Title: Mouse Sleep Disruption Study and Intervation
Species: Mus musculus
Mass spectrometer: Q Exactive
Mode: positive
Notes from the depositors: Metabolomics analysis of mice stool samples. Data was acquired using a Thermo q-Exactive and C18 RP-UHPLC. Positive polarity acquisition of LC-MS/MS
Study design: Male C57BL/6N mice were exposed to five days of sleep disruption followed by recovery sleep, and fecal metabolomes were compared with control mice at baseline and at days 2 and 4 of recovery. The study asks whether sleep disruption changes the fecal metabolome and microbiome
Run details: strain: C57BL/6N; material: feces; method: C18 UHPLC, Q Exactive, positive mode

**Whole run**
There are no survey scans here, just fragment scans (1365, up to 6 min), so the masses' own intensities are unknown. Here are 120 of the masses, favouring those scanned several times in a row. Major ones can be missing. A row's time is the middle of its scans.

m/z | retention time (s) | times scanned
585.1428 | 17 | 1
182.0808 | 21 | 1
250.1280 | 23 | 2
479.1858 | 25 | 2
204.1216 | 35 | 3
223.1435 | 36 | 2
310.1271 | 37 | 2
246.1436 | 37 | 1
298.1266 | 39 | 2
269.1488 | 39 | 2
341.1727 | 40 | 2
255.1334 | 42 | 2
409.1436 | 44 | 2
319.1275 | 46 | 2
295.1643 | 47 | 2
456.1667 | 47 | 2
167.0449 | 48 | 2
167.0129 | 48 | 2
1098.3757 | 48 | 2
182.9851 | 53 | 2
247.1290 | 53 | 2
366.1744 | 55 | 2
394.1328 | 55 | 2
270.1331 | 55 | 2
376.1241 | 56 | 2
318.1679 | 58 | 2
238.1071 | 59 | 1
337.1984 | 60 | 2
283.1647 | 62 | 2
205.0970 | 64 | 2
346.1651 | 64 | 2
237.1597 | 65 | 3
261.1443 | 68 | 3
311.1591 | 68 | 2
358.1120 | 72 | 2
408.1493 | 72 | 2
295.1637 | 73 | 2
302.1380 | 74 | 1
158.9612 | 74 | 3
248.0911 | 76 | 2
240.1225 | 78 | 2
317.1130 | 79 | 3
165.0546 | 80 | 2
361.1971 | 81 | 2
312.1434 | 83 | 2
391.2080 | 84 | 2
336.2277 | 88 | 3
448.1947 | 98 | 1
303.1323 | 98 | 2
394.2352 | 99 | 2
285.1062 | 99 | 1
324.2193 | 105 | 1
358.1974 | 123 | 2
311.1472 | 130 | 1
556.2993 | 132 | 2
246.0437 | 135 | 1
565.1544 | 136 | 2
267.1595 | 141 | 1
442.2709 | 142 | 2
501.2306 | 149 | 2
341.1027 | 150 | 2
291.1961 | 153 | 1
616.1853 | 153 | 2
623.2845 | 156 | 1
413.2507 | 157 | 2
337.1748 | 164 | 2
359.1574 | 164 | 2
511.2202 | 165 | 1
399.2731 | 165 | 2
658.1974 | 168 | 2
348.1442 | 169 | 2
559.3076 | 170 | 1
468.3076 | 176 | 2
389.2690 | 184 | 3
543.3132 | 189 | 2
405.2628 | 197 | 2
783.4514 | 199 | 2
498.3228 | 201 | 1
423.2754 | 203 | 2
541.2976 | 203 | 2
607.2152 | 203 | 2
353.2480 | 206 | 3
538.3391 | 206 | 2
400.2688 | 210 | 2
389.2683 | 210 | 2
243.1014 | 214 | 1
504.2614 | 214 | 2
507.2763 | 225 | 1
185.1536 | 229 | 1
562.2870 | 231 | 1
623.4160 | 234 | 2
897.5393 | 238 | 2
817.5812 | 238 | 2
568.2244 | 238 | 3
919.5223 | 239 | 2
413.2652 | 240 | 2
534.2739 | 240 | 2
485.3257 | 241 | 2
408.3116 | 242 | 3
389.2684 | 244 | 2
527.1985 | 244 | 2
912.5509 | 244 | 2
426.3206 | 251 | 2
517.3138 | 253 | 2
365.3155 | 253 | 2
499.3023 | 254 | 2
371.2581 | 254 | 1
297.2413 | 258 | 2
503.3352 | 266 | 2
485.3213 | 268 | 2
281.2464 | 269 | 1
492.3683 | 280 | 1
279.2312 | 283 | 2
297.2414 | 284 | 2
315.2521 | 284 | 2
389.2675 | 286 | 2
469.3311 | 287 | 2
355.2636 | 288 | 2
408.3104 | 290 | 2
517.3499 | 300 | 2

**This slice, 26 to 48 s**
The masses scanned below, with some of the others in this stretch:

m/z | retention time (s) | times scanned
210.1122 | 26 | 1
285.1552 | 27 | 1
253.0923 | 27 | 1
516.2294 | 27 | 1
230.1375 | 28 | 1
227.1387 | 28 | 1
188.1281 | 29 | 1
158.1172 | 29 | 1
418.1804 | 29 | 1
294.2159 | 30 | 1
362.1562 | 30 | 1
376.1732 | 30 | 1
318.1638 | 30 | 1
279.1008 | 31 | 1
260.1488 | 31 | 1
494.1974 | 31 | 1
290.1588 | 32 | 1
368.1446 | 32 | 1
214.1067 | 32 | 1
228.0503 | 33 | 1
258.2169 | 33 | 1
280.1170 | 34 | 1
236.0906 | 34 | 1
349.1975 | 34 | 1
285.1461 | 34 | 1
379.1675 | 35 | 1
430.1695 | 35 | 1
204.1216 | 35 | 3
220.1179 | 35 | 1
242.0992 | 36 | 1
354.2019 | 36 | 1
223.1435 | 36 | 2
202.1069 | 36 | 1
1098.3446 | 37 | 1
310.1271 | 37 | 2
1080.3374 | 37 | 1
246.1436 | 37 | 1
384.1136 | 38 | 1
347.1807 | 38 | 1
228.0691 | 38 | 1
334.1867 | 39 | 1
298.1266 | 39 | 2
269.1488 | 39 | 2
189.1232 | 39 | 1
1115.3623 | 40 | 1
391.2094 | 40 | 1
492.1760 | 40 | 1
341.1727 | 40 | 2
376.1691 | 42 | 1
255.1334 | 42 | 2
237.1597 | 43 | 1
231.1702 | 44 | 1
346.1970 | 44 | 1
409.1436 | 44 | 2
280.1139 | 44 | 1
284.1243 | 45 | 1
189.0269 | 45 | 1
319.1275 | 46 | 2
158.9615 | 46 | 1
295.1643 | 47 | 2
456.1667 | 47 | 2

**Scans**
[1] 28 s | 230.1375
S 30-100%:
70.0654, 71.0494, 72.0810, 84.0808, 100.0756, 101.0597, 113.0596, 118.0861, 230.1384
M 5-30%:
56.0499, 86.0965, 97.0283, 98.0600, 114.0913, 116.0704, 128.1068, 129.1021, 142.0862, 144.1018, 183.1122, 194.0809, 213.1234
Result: Ion C11H20NO4+, likely [M+H]+ of C11H19NO4; structure open.
Chance of each structure for C11H19NO4 [M+H]+:
3-methyl-2-(5-oxohexanoylamino)butanoic acid, CC(=O)CCCC(=O)NC(C(=O)O)C(C)C 16%
CCCC(=O)CC(=O)NC(C(=O)O)C(C)C (in silico) 11%
something else 73%
Annotated peaks:
56.0499 C3H6N+
70.0654 C4H8N+
71.0494 C4H7O+
72.0810 C4H10N+
84.0808 C5H10N+
86.0965 C5H12N+
97.0283 C5H5O2+
98.0600 C5H8NO+
100.0756 C5H10NO+
101.0597 C5H9O2+
113.0596 C6H9O2+
114.0913 C6H12NO+
116.0704 C5H10NO2+
118.0861 C5H12NO2+
128.1068 C7H14NO+
142.0862 C7H12NO2+ (C4H8O2 lost)
144.1018 C7H14NO2+ (C4H6O2 lost)
230.1384 C11H20NO4+ (precursor)

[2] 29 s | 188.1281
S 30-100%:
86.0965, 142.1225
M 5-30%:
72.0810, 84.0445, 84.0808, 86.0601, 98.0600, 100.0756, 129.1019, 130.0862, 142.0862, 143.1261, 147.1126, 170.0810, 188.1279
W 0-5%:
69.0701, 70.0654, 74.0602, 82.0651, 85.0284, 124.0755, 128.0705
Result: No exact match. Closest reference: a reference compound, CCC=CC(=O)NC(C(=O)O)C(C)C ([M+H]+ 200.1281), shifted by -12.0000 (-C). 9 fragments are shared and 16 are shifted. Likely C9H17NO3, observed as [M+H]+. The formula is firmer than the structure.
Annotated peaks:
70.0654 C4H8N+
72.0810 C4H10N+
82.0651 C5H8N+
84.0445 C4H6NO+
84.0808 C5H10N+
86.0601 C4H8NO+
86.0965 C5H12N+
98.0600 C5H8NO+ (C4H10O2 lost)
100.0756 C5H10NO+ (C4H8O2 lost)
124.0755 C7H10NO+
128.0705 C6H10NO2+ (C3H8O lost)
142.0862 C7H12NO2+ (C2H6O lost)
142.1225 C8H16NO+ (CH2O2 lost)
188.1279 C9H18NO3+ (precursor)

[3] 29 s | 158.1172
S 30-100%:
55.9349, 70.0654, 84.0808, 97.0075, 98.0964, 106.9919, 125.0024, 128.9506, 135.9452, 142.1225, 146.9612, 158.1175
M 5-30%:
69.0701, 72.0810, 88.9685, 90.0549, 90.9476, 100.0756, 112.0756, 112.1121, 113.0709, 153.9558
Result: Ion formula probably C8H16NO2+. Some main peaks are unassigned, so the spectrum may be mixed.

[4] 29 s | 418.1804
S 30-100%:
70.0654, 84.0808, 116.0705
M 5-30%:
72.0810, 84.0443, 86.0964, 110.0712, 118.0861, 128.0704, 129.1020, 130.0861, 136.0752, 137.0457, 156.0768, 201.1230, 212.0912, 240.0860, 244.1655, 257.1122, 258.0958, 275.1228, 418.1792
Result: Ion C17H28N3O9+, likely [M+H]+ of C17H27N3O9; structure open. Class: Carboxylic acids and derivatives.
Annotated peaks:
70.0654 C4H8N+
72.0810 C4H10N+
84.0443 C4H6NO+
84.0808 C5H10N+
86.0964 C5H12N+
110.0712 C5H8N3+
116.0705 C5H10NO2+
118.0861 C5H12NO2+
128.0704 C6H10NO2+
129.1020 C6H13N2O+
130.0861 C6H12NO2+
136.0752 C8H10NO+
156.0768 C6H10N3O2+
201.1230 C9H17N2O3+
212.0912 C10H14NO4+
240.0860 C11H14NO5+
244.1655 C11H22N3O3+
257.1122 C11H17N2O5+
258.0958 C11H16NO6+
275.1228 C11H19N2O6+
418.1792 C17H28N3O9+ (precursor)

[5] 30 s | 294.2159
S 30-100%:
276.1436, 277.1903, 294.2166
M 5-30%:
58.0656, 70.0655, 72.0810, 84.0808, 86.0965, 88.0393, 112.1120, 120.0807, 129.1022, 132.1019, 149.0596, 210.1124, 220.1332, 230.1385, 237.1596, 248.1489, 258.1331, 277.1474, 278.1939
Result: Losses from the precursor: NH3 to 277.1903. Low-mass fragments fit 120.0807 C8H10N+, 112.1120 C7H14N+, 88.0393 C3H6NO2+, 86.0965 C5H12N+, 84.0808 C5H10N+, 72.0810 C4H10N+, 70.0655 C4H8N+, 58.0656 C3H8N+. Commonly read as 120.0807 (phenylalanine immonium), 86.0965 (leucine or isoleucine immonium), 84.0808 (lysine or pipecolate immonium), though other structures fit.

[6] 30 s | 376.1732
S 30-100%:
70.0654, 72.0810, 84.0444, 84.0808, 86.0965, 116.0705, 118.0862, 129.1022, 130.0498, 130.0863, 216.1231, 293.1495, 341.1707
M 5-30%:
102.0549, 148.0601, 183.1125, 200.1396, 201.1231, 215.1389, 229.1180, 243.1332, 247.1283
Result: Low-mass fragments fit 130.0498 C5H8NO3+, 118.0862 C5H12NO2+, 116.0705 C5H10NO2+, 102.0549 C4H8NO2+, 86.0965 C5H12N+, 84.0808 C5H10N+, 84.0444 C4H6NO+, 72.0810 C4H10N+, 70.0654 C4H8N+. Commonly read as 86.0965 (leucine or isoleucine immonium), 84.0808 (lysine or pipecolate immonium), 84.0444 (glutamate or glutamine fragment), though other structures fit.

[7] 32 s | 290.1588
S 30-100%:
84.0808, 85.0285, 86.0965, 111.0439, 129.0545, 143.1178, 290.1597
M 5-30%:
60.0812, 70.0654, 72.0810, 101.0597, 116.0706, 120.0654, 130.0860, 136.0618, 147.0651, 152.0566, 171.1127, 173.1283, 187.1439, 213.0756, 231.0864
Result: Fragments are those of a acylcarnitine. Mass fits CAR 6:1;O2, C13H23NO6, as [M+H]+. Only the carbons, unsaturation and extra oxygens of the chain are known.
Annotated peaks:
60.0812 C3H10N+
70.0654 C4H8N+
72.0810 C4H10N+
84.0808 C5H10N+
85.0285 C4H5O2+
86.0965 C5H12N+
101.0597 C5H9O2+
111.0439 C6H7O2+
116.0706 C5H10NO2+
120.0654 C4H10NO3+
129.0545 C6H9O3+
130.0860 C6H12NO2+
147.0651 C6H11O4+
213.0756 C10H13O5+
231.0864 C10H15O6+ (C3H9N lost)
290.1597 C13H24NO6+ (precursor)

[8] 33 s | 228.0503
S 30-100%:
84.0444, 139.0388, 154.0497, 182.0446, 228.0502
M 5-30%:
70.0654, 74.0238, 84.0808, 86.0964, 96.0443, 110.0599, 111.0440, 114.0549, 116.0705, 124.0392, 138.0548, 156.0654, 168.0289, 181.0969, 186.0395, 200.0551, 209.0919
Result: Composition C9H10NO6+; not identified further.
Annotated peaks:
74.0238 C2H4NO2+
84.0444 C4H6NO+
96.0443 C5H6NO+
110.0599 C6H8NO+
111.0440 C6H7O2+
114.0549 C5H8NO2+
124.0392 C6H6NO2+
138.0548 C7H8NO2+ (C2H2O4 lost)
139.0388 C7H7O3+ (C2H3NO3 lost)
154.0497 C7H8NO3+ (C2H2O3 lost)
156.0654 C7H10NO3+ (C2O3 lost)
168.0289 C7H6NO4+ (C2H4O2 lost)
182.0446 C8H8NO4+ (CH2O2 lost)
186.0395 C7H8NO5+ (C2H2O lost)
200.0551 C8H10NO5+ (CO lost)
228.0502 C9H10NO6+ (precursor)

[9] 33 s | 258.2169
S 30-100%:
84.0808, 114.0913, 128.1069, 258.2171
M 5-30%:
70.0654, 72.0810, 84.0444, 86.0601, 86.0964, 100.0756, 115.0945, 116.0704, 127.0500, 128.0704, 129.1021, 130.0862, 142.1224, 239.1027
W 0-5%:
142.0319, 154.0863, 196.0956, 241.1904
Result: Ion C13H28N3O2+, likely [M+H]+ of C13H27N3O2; structure open.
Chance of each structure for C13H27N3O2 [M+H]+:
N-[4-[3-(propanoylamino)propylamino]butyl]propanamide, CCC(=O)NCCCCNCCCNC(=O)CC 26%
something else 74%
Annotated peaks:
70.0654 C4H8N+
72.0810 C4H10N+
84.0444 C4H6NO+
84.0808 C5H10N+
86.0601 C4H8NO+
86.0964 C5H12N+
100.0756 C5H10NO+
114.0913 C6H12NO+
116.0704 C5H10NO2+
127.0500 C5H7N2O2+
128.0704 C6H10NO2+
128.1069 C7H14NO+
129.1021 C6H13N2O+
130.0862 C6H12NO2+
142.1224 C8H16NO+
241.1904 C13H25N2O2+ (NH3 lost)
258.2171 C13H28N3O2+ (precursor)

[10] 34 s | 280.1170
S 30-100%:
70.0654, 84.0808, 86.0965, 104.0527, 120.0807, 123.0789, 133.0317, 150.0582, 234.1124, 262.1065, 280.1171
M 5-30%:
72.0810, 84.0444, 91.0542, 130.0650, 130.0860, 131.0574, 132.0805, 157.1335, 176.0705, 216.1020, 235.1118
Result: Composition C14H18NO5+; not identified further. Class: Carboxylic acids and derivatives. May be an in-source fragment.
Annotated peaks:
70.0654 C4H8N+
72.0810 C4H10N+
84.0444 C4H6NO+
84.0808 C5H10N+
86.0965 C5H12N+
91.0542 C7H7+
120.0807 C8H10N+
130.0650 C9H8N+
130.0860 C6H12NO2+
132.0805 C9H10N+
176.0705 C10H10NO2+
216.1020 C13H14NO2+ (CH2O2 + H2O lost)
234.1124 C13H16NO3+ (CH2O2 lost)
262.1065 C14H16NO4+ (H2O lost)
280.1171 C14H18NO5+ (precursor)

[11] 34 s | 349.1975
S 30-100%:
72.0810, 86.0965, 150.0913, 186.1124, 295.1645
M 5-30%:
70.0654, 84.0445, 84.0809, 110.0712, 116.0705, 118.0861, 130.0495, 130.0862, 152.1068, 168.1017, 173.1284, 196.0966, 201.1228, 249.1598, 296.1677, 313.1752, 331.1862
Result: Ion C15H29N2O7+, likely [M+H]+ of C15H28N2O7; structure open.
Annotated peaks:
70.0654 C4H8N+
72.0810 C4H10N+
84.0445 C4H6NO+
84.0809 C5H10N+
86.0965 C5H12N+
116.0705 C5H10NO2+
118.0861 C5H12NO2+
130.0495 C5H8NO3+
130.0862 C6H12NO2+
150.0913 C9H12NO+
152.1068 C9H14NO+
168.1017 C9H14NO2+
173.1284 C8H17N2O2+
186.1124 C9H16NO3+
201.1228 C9H17N2O3+
249.1598 C14H21N2O2+
295.1645 C15H23N2O4+ (3 H2O lost)
313.1752 C15H25N2O5+ (2 H2O lost)
331.1862 C15H27N2O6+ (H2O lost)

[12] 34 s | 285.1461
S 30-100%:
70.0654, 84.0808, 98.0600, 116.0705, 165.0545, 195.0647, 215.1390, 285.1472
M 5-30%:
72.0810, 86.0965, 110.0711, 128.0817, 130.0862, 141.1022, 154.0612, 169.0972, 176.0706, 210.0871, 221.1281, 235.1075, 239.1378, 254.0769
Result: Composition C13H21N2O5+; not identified further.
Annotated peaks:
70.0654 C4H8N+
72.0810 C4H10N+
84.0808 C5H10N+
86.0965 C5H12N+
98.0600 C5H8NO+
116.0705 C5H10NO2+
130.0862 C6H12NO2+
141.1022 C7H13N2O+
165.0545 C9H9O3+
169.0972 C8H13N2O2+
176.0706 C10H10NO2+
195.0647 C10H11O4+ (C3H10N2O lost)
215.1390 C10H19N2O3+ (C3H2O2 lost)
221.1281 C12H17N2O2+ (CH2O2 + H2O lost)
235.1075 C12H15N2O3+
239.1378 C12H19N2O3+ (CH2O2 lost)
285.1472 C13H21N2O5+ (precursor)

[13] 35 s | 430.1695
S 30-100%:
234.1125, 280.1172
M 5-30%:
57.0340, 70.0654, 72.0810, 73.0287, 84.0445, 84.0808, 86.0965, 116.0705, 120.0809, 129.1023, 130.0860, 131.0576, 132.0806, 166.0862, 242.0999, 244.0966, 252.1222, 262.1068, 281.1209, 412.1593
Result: Ion C19H28NO10+, likely [M+H]+ of C19H27NO10; structure open.
Annotated peaks:
57.0340 C3H5O+
70.0654 C4H8N+
72.0810 C4H10N+
73.0287 C3H5O2+
84.0445 C4H6NO+
84.0808 C5H10N+
86.0965 C5H12N+
116.0705 C5H10NO2+
120.0809 C8H10N+
130.0860 C6H12NO2+
132.0806 C9H10N+
166.0862 C9H12NO2+
234.1125 C13H16NO3+
252.1222 C13H18NO4+
262.1068 C14H16NO4+
280.1172 C14H18NO5+
412.1593 C19H26NO9+ (H2O lost)

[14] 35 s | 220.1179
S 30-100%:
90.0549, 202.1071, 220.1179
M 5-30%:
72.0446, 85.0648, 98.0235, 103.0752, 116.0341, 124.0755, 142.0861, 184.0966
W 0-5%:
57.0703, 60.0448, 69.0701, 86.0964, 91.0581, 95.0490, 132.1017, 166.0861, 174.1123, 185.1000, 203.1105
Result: [M+H]+, C9H17NO5, CC(C)(CO)C(O)C(=O)NCCC(=O)O, pantothenic acid [level 2].
Annotated peaks:
57.0703 C4H9+
69.0701 C5H9+
72.0446 C3H6NO+
85.0648 C5H9O+
86.0964 C5H12N+
90.0549 C3H8NO2+
95.0490 C6H7O+
98.0235 C4H4NO2+
103.0752 C5H11O2+
116.0341 C4H6NO3+
124.0755 C7H10NO+
142.0861 C7H12NO2+ (C2H6O3 lost)
166.0861 C9H12NO2+ (3 H2O lost)
174.1123 C8H16NO3+ (CH2O2 lost)
184.0966 C9H14NO3+ (2 H2O lost)
202.1071 C9H16NO4+ (H2O lost)
220.1179 C9H18NO5+ (precursor)

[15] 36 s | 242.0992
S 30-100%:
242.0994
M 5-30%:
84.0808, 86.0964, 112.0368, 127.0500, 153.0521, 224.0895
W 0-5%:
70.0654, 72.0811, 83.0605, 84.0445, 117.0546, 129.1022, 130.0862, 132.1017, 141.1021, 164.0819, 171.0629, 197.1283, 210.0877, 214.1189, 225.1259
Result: Comes out with scan 14, and the two masses fit one molecule, C9H17NO5, as [M+H]+ there and [M+Na]+ here. The ion is then C9H17NNaO5+.
Chance of each structure for C9H17NO5 [M+Na]+:
pantothenic acid, CC(C)(CO)C(O)C(=O)NCCC(=O)O 17%
something else 83%
Annotated peaks:
70.0654 C4H8N+
72.0811 C4H10N+
84.0445 C4H6NO+
84.0808 C5H10N+
86.0964 C5H12N+
112.0368 C3H7NNaO2+
117.0546 C5H9O3+
130.0862 C6H12NO2+
132.1017 C6H14NO2+
153.0521 C6H10NaO3+ (C3H7NO2 lost)
171.0629 C6H12NaO4+ (C3H5NO lost)
224.0895 C9H15NNaO4+ (H2O lost)
242.0994 C9H17NNaO5+ (precursor)

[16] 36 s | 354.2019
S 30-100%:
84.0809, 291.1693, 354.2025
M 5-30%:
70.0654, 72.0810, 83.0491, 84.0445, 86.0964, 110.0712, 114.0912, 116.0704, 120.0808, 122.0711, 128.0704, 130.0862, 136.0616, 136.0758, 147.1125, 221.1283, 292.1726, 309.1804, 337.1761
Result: Best formula C17H27N3O5 as [M+H]+; not identified further.
Annotated peaks:
70.0654 C4H8N+
72.0810 C4H10N+
83.0491 C5H7O+
84.0445 C4H6NO+
84.0809 C5H10N+
86.0964 C5H12N+
110.0712 C5H8N3+
114.0912 C6H12NO+
116.0704 C5H10NO2+
120.0808 C8H10N+
122.0711 C6H8N3+
128.0704 C6H10NO2+
130.0862 C6H12NO2+
136.0758 C8H10NO+
147.1125 C6H15N2O2+
221.1283 C12H17N2O2+
291.1693 C16H23N2O3+ (CH5NO2 lost)
309.1804 C16H25N2O4+ (CH3NO lost)
337.1761 C17H25N2O5+ (NH3 lost)
354.2025 C17H28N3O5+ (precursor)

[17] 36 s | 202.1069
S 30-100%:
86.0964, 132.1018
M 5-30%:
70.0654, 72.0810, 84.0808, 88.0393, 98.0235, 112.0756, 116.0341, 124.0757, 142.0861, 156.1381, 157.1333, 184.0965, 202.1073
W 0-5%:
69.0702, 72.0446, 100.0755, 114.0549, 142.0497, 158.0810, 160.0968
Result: Elutes with scan 14, and together they fit one molecule, C9H17NO5, as [M+H]+ there and [M+H-H2O]+ here. So this ion is probably C9H16NO4+.
Annotated peaks:
69.0702 C5H9+
70.0654 C4H8N+
72.0810 C4H10N+
84.0808 C5H10N+
86.0964 C5H12N+
88.0393 C3H6NO2+
98.0235 C4H4NO2+
100.0755 C5H10NO+
112.0756 C6H10NO+ (C3H6O3 lost)
116.0341 C4H6NO3+ (C5H10O lost)
124.0757 C7H10NO+ (C2H6O3 lost)
132.1018 C6H14NO2+ (C3H2O2 lost)
142.0861 C7H12NO2+ (C2H4O2 lost)
158.0810 C7H12NO3+ (C2H4O lost)
184.0965 C9H14NO3+ (H2O lost)
202.1073 C9H16NO4+ (precursor)

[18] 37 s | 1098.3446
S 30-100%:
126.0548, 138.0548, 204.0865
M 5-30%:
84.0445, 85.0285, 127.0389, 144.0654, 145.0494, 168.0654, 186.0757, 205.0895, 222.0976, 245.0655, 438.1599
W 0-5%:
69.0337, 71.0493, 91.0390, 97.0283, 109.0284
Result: Low-mass fragments fit 144.0654 C6H10NO3+, 85.0285 C4H5O2+, 84.0445 C4H6NO+.

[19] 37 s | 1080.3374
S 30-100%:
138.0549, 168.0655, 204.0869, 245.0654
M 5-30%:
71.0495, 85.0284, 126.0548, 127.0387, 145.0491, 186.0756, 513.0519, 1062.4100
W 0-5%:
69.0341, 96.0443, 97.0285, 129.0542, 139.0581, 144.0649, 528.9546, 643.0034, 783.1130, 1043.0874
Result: Low-mass fragments fit 85.0284 C4H5O2+, 71.0495 C4H7O+.

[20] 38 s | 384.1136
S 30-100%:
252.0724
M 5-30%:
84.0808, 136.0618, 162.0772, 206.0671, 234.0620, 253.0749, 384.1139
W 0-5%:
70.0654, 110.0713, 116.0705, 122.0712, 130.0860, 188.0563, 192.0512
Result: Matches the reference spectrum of S-N6-succinyladenosine. Formula C14H17N5O8, ion [M+H]+, structure O=C(O)CC(Nc1ncnc2c1ncn2C1OC(CO)C(O)C1O)C(=O)O. No standard was run, so an isomer is possible.
Annotated peaks:
136.0618 C5H6N5+ protonated adenine
162.0772 C7H8N5+
206.0671 C8H8N5O2+
252.0724 C9H10N5O4+
384.1139 C14H18N5O8+ (precursor)

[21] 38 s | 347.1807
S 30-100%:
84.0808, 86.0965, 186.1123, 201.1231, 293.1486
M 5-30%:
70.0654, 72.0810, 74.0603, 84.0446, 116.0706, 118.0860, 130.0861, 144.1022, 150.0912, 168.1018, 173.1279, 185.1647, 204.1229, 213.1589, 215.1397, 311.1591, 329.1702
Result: Ion C15H27N2O7+, likely [M+H]+ of C15H26N2O7; structure open.
Annotated peaks:
70.0654 C4H8N+
72.0810 C4H10N+
74.0603 C3H8NO+
84.0446 C4H6NO+
84.0808 C5H10N+
86.0965 C5H12N+
116.0706 C5H10NO2+
118.0860 C5H12NO2+
130.0861 C6H12NO2+
144.1022 C7H14NO2+
150.0912 C9H12NO+
168.1018 C9H14NO2+
173.1279 C8H17N2O2+
185.1647 C10H21N2O+
186.1123 C9H16NO3+
201.1231 C9H17N2O3+
204.1229 C9H18NO4+
213.1589 C11H21N2O2+
215.1397 C10H19N2O3+
293.1486 C15H21N2O4+ (3 H2O lost)
311.1591 C15H23N2O5+ (2 H2O lost)
329.1702 C15H25N2O6+ (H2O lost)

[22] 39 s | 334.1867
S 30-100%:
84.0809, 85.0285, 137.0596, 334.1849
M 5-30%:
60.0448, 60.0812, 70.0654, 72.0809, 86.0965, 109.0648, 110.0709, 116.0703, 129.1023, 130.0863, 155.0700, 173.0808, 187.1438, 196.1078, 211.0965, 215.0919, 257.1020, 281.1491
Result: Likely the lipid CAR 8:1;O3 (C15H27NO7, [M+H]+).
Annotated peaks:
60.0448 C2H6NO+
60.0812 C3H10N+
70.0654 C4H8N+
72.0809 C4H10N+
84.0809 C5H10N+
85.0285 C4H5O2+
86.0965 C5H12N+
109.0648 C7H9O+
116.0703 C5H10NO2+
130.0863 C6H12NO2+
137.0596 C8H9O2+
155.0700 C8H11O3+
173.0808 C8H13O4+
215.0919 C10H15O5+
257.1020 C12H17O6+
334.1849 C15H28NO7+ (precursor)

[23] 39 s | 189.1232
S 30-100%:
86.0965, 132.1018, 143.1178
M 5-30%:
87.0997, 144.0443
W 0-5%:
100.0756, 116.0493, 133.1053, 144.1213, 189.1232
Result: Ion C8H17N2O3+, likely [M+H]+ of C8H16N2O3; structure open.
Chance of each structure for C8H16N2O3 [M+H]+:
Gly-Ile, CCC(C)C(NC(=O)CN)C(=O)O 15%
Gly-Leu, CC(C)CC(NC(=O)CN)C(=O)O 12%
something else 73%
Annotated peaks:
86.0965 C5H12N+
132.1018 C6H14NO2+ (C2H3NO lost)
143.1178 C7H15N2O+ (CH2O2 lost)
189.1232 C8H17N2O3+ (precursor)

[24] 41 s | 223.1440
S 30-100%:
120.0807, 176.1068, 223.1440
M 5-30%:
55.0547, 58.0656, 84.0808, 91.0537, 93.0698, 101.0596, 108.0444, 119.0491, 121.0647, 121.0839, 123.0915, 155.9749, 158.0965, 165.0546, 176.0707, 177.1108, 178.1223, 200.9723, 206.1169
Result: Composition C12H19N2O2+; not identified further. A better scan would help confirm this.
Annotated peaks:
55.0547 C4H7+
58.0656 C3H8N+
84.0808 C5H10N+
91.0537 C7H7+
93.0698 C7H9+
101.0596 C5H9O2+
108.0444 C6H6NO+
119.0491 C8H7O+
120.0807 C8H10N+
121.0647 C8H9O+
123.0915 C7H11N2+
158.0965 C11H12N+
176.1068 C11H14NO+ (CH5NO lost)
178.1223 C11H16NO+ (CH3NO lost)
206.1169 C12H16NO2+ (NH3 lost)
223.1440 C12H19N2O2+ (precursor)

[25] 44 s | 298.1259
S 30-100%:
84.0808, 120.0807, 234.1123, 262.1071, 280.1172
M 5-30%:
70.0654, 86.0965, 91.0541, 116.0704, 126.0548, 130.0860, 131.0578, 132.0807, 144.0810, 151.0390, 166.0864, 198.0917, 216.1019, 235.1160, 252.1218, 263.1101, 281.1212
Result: Ion C14H20NO6+, likely [M+H]+ of C14H19NO6; structure open. Class: Carboxylic acids and derivatives.
Chance of each structure for C14H19NO6 [M+H]+:
O=C(O)C(Cc1ccccc1)NCC1(O)OCC(O)C1O 24%
O=C(O)C(Cc1ccccc1)NCC(=O)C(O)C(O)CO 19%
something else 57%
Annotated peaks:
70.0654 C4H8N+
84.0808 C5H10N+
86.0965 C5H12N+
91.0541 C7H7+
116.0704 C5H10NO2+
120.0807 C8H10N+
126.0548 C6H8NO2+
130.0860 C6H12NO2+
132.0807 C9H10N+
144.0810 C10H10N+
151.0390 C8H7O3+
166.0864 C9H12NO2+
198.0917 C13H12NO+
216.1019 C13H14NO2+
234.1123 C13H16NO3+ (CH2O2 + H2O lost)
252.1218 C13H18NO4+ (CH2O2 lost)
262.1071 C14H16NO4+ (2 H2O lost)
280.1172 C14H18NO5+ (H2O lost)

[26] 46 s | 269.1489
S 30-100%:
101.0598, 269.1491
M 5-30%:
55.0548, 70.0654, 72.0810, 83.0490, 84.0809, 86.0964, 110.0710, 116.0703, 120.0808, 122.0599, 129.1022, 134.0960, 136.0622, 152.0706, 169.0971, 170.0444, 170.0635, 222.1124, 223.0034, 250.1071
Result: Ranked ion formulas (unconfirmed): C13H21N2O4+ 0.89. Top candidate: [M+H]+ of C13H20N2O4. If C13H21N2O4+: assigned product ions: 222.1124 C12H16NO3+, 170.0444 C7H8NO4+, 169.0971 C8H13N2O2+, 152.0706 C8H10NO2+, 134.0960 C9H12N+, 129.1022 C6H13N2O+, 122.0599 C7H8NO+, 120.0808 C8H10N+, 116.0703 C5H10NO2+, 101.0598 C5H9O2+, 86.0964 C5H12N+, 84.0809 C5H10N+, 83.0490 C5H7O+, 72.0810 C4H10N+, 70.0654 C4H8N+, 55.0548 C4H7+.

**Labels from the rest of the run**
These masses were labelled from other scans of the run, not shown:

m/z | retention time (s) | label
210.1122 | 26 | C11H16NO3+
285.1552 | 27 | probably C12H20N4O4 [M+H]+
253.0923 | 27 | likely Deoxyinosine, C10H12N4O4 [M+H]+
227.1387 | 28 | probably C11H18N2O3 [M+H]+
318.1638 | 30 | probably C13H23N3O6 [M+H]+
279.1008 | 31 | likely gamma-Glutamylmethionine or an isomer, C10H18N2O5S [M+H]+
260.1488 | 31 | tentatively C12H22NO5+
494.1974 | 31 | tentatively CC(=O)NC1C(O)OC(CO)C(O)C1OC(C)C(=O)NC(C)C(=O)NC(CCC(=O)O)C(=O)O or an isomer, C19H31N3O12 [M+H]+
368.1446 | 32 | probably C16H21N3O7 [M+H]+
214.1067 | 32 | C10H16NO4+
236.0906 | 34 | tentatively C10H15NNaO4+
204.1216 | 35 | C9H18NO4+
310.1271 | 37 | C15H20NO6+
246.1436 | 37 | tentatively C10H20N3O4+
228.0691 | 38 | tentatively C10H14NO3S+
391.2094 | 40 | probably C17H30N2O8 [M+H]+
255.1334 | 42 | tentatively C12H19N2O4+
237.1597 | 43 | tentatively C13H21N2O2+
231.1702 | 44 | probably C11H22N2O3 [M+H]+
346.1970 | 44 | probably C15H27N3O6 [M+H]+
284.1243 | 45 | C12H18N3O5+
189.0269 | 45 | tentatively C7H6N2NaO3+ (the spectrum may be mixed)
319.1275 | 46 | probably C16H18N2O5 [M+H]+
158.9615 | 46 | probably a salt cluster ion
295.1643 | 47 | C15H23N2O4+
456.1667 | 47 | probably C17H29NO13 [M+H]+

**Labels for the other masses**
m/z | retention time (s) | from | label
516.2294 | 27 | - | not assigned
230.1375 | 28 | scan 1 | probably C11H19NO4 [M+H]+
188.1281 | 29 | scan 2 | probably C9H17NO3 [M+H]+
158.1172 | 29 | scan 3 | tentatively C8H16NO2+ (the spectrum may be mixed)
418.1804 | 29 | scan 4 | probably C17H27N3O9 [M+H]+
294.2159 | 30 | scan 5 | not assigned
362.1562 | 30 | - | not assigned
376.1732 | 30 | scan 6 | not assigned
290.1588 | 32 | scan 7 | CAR 6:1;O2, C13H23NO6 [M+H]+
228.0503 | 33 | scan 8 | C9H10NO6+
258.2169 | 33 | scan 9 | probably C13H27N3O2 [M+H]+
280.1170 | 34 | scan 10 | C14H18NO5+
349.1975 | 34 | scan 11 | probably C15H28N2O7 [M+H]+
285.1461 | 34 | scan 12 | C13H21N2O5+
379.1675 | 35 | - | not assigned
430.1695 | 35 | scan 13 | probably C19H27NO10 [M+H]+
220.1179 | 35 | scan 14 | putatively pantothenic acid, C9H17NO5 [M+H]+
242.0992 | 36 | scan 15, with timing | probably [M+Na]+ of the molecule that gives 220.1179 (putatively pantothenic acid)
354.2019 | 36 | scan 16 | probably C17H27N3O5 [M+H]+
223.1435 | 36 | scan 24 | probably C12H19N2O2+
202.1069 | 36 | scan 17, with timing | probably [M+H-H2O]+ of the molecule that gives 220.1179 (putatively pantothenic acid)
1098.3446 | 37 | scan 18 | not assigned
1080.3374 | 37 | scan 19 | not assigned
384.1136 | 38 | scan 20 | putatively S-N6-succinyladenosine, C14H17N5O8 [M+H]+
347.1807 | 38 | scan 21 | probably C15H26N2O7 [M+H]+
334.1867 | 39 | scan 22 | likely CAR 8:1;O3, C15H27NO7 [M+H]+
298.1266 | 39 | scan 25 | probably C14H19NO6 [M+H]+
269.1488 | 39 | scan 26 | not assigned
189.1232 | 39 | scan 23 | probably C8H16N2O3 [M+H]+
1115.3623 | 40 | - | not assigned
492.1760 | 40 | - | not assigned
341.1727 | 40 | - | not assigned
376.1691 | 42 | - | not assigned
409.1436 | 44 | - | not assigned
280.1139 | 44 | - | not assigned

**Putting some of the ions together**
- At 35 s, 3 masses probably come from one molecule, putatively pantothenic acid (C9H17NO5): 220.1179 [M+H]+, 242.0992 [M+Na]+ and 202.1069 [M+H-H2O]+.